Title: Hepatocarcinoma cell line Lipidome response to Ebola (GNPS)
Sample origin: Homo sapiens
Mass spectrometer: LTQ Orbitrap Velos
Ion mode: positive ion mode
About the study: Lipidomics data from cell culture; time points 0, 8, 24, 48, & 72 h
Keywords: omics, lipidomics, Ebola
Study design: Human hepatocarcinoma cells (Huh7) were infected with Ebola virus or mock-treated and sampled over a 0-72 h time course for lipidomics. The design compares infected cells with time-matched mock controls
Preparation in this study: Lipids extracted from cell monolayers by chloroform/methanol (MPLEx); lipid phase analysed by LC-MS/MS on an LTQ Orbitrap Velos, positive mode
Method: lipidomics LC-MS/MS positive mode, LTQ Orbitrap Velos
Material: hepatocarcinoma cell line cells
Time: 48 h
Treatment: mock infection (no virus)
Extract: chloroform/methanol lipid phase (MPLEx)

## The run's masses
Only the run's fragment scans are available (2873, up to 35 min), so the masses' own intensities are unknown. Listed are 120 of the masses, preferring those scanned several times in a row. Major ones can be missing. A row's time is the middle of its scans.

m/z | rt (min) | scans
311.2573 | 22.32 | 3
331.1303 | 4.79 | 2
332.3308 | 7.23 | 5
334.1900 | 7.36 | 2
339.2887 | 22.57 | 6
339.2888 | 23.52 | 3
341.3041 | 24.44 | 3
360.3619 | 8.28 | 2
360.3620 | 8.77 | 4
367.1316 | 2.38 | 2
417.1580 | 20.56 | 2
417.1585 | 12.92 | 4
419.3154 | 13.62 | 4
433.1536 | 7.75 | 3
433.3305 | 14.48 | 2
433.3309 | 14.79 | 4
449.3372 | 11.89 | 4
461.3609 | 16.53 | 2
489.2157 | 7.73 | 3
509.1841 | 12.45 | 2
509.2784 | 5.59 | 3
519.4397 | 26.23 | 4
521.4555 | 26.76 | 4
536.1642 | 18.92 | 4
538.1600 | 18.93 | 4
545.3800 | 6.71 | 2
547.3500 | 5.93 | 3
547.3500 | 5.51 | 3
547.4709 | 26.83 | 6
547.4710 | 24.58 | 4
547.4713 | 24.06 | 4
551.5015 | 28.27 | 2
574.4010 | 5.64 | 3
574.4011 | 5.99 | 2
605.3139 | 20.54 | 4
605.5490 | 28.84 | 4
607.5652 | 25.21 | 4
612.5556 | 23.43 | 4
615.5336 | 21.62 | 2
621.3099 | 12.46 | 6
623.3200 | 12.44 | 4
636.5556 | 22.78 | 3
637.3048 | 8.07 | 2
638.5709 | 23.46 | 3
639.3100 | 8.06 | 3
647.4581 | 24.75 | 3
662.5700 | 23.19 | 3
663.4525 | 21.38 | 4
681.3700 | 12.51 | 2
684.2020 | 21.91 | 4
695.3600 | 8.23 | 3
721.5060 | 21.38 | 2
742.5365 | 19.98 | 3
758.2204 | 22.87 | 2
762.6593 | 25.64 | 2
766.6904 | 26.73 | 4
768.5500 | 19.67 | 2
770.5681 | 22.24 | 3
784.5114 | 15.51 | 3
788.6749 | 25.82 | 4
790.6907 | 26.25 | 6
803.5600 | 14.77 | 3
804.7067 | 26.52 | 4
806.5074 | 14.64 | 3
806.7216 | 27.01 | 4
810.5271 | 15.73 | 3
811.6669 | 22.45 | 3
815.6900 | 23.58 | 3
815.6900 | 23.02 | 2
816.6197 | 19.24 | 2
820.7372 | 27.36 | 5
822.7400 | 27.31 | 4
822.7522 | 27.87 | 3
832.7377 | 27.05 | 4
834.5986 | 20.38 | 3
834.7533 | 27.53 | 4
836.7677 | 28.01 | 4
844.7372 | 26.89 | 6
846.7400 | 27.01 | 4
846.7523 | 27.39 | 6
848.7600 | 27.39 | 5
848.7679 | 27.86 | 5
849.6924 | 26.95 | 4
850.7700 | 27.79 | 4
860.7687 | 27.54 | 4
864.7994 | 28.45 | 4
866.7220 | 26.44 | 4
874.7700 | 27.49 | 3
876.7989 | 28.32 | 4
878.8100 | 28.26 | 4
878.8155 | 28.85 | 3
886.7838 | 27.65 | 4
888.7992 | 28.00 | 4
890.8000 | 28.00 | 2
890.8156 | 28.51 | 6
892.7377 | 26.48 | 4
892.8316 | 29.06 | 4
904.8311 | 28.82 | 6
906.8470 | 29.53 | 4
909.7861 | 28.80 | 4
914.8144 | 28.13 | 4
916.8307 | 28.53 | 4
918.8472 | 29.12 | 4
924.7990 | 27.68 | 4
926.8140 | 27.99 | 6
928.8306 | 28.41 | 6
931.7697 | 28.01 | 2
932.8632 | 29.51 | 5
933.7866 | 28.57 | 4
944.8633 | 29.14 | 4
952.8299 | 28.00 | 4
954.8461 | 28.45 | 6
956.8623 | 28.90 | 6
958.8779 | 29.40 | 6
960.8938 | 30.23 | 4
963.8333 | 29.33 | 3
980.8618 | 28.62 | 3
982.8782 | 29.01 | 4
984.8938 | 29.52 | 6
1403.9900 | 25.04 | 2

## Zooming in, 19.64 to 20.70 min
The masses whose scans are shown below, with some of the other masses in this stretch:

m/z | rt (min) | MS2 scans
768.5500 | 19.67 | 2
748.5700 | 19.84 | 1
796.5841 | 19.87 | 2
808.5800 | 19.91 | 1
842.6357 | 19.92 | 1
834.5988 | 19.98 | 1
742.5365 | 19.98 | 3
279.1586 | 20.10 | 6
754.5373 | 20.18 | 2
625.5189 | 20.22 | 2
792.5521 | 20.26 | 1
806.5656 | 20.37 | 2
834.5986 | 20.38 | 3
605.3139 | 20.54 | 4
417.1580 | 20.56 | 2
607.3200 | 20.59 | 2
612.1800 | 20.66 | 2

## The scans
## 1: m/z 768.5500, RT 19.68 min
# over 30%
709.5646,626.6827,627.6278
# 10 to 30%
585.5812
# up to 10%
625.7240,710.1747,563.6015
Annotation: Ion formula probably C41H80NNaO8P+. A better scan would help confirm this.

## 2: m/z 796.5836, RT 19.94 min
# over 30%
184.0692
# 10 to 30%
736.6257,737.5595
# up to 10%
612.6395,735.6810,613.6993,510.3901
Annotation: Ion formula probably C45H83NO8P+.

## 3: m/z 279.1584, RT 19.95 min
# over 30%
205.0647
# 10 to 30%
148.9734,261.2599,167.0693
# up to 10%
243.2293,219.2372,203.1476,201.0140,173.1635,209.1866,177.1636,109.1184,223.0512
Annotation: The ion is C16H23O4+. A better scan would help confirm this. Much of the strong signal is not assigned to this ion.

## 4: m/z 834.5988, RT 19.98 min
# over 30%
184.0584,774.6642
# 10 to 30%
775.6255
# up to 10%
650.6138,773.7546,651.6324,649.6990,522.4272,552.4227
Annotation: Ion formula probably C48H85NO8P+. A better scan would help confirm this.

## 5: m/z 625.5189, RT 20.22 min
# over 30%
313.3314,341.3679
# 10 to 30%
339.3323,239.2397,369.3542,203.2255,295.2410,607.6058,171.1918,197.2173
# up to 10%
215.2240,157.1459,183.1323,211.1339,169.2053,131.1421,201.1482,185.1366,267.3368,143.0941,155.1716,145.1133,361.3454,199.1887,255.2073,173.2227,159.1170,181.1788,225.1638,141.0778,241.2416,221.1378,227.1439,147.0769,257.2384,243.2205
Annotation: The ion is C41H69O4+. A better scan would help confirm this. Much of the strong signal is not assigned to this ion.

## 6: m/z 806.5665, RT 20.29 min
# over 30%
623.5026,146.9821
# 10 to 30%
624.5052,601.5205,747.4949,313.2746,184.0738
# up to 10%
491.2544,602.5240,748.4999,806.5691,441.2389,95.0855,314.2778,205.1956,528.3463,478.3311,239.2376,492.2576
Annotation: Ion formula probably C44H82NNaO8P+. Class: Glycerophospholipids.
Peak formulas, by exact mass: m/z 806.5691 C44H82NNaO8P+ (precursor); m/z 747.4949 C41H73NaO8P+; m/z 601.5205 C39H69O4+; m/z 491.2544 C25H41NaO6P+; m/z 313.2746 C19H37O3+; m/z 146.9821 C2H5NaO4P+

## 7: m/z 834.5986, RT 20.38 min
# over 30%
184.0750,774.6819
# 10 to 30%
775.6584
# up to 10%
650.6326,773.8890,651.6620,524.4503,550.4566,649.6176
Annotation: Ion C48H85NO8P+, likely [M+H]+ of C48H84NO8P; structure open. A better scan would help confirm this.
Peak formulas, by exact mass: m/z 184.0750 C12H10NO+

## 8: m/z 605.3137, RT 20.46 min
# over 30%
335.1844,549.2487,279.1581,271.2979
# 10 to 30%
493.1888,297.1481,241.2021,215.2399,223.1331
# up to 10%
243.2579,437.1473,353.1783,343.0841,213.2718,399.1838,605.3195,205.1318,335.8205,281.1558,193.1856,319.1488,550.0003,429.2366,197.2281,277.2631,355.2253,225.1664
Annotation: The ion is C33H51O6P2+. A better scan would help confirm this.

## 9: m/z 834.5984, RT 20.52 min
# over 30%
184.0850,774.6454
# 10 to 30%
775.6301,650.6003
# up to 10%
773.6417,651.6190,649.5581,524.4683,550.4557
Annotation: Ion formula probably C48H85NO8P+. A better scan would help confirm this.

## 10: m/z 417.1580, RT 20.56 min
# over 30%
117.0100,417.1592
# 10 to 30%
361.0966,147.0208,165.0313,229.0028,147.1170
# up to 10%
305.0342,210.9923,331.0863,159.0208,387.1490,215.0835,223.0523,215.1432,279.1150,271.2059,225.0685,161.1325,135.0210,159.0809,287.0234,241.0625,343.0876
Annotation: [M+H]+ of C19H30O6P2; best candidate, uncertain: CC(C)(C)c1ccc(OP2OCC3(COP(O)OC3)CO2)c(C(C)(C)C)c1.
Chance of each structure for C19H30O6P2 [M+H]+: CC(C)(C)c1ccc(OP2OCC3(COP(O)OC3)CO2)c(C(C)(C)C)c1: 57%; CC(C)(C)c1cccc(C(C)(C)C)c1OP1OCC2(COP(O)OC2)CO1 (in silico): 3%; something else: 40%
Peak formulas, by exact mass: m/z 417.1592 C19H31O6P2+ (precursor); m/z 387.1490 C18H29O5P2+; m/z 361.0966 C15H23O6P2+; m/z 331.0863 C14H21O5P2+; m/z 305.0342 C11H15O6P2+; m/z 229.0028 C5H11O6P2+; m/z 215.0835 C10H16O3P+; m/z 210.9923 C5H9O5P2+; m/z 159.0208 C6H8O3P+; m/z 147.1170 C11H15+; m/z 147.0208 C5H8O3P+

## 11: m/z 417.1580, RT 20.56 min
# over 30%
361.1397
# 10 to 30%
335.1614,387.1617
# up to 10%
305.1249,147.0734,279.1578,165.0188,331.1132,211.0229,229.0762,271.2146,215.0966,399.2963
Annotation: The ion is C19H31O6P2+. A better scan would help confirm this. Much of the strong signal is not assigned to this ion.

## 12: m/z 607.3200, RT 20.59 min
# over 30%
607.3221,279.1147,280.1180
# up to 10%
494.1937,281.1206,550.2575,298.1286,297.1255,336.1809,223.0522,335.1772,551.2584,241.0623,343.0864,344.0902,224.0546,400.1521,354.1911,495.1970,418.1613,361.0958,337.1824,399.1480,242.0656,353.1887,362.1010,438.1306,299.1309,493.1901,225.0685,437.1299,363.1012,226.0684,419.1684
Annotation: Ion formula probably C33H51O6P2+. What was isolated is the M+2 isotope of that ion.

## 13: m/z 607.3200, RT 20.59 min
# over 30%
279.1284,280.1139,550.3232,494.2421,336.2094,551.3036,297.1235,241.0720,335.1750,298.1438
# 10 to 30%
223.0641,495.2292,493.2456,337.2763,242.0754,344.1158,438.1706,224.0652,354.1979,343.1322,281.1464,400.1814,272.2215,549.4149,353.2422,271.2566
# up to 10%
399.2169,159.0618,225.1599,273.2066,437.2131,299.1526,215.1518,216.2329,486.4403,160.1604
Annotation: Ion formula probably C33H51O6P2+. What was isolated is the M+2 isotope of that ion.

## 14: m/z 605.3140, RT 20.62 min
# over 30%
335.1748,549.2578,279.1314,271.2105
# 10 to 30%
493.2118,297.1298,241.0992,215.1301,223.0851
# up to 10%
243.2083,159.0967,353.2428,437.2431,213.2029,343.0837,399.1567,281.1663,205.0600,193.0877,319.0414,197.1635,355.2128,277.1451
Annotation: The ion is C33H51O6P2+. A better scan would help confirm this.

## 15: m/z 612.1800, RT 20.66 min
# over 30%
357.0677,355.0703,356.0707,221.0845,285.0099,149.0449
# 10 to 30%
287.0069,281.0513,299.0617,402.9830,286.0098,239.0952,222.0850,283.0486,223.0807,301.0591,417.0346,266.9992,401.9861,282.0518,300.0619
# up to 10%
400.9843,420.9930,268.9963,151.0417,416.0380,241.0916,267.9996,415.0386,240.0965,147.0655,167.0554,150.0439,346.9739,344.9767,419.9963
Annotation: Low-mass fragments fit 149.0449 C5H9O5+, 147.0655 C6H11O4+.

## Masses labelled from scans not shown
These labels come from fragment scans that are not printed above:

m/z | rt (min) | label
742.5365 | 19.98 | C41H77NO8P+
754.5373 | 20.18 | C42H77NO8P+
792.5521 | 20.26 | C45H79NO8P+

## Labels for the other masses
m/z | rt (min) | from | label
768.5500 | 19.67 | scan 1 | tentatively C41H80NNaO8P+
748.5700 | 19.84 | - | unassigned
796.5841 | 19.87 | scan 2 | tentatively C45H83NO8P+
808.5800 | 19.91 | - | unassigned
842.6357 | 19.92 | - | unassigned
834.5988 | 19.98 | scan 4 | tentatively C48H85NO8P+
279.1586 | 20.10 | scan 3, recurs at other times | probably C16H23O4+ (the spectrum may be mixed) (perhaps background, or a peak's tail)
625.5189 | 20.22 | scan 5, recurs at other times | probably C41H69O4+ (the spectrum may be mixed) (perhaps background, or a peak's tail)
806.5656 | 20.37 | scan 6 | tentatively C44H82NNaO8P+
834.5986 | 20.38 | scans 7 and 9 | probably C48H84NO8P [M+H]+
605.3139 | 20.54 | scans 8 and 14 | probably C33H51O6P2+
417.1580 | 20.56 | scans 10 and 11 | tentatively CC(C)(C)c1ccc(OP2OCC3(COP(O)OC3)CO2)c(C(C)(C)C)c1, C19H30O6P2 [M+H]+, usually a lab contaminant
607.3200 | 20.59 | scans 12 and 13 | perhaps an isotope peak of C33H51O6P2+
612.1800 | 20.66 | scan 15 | unassigned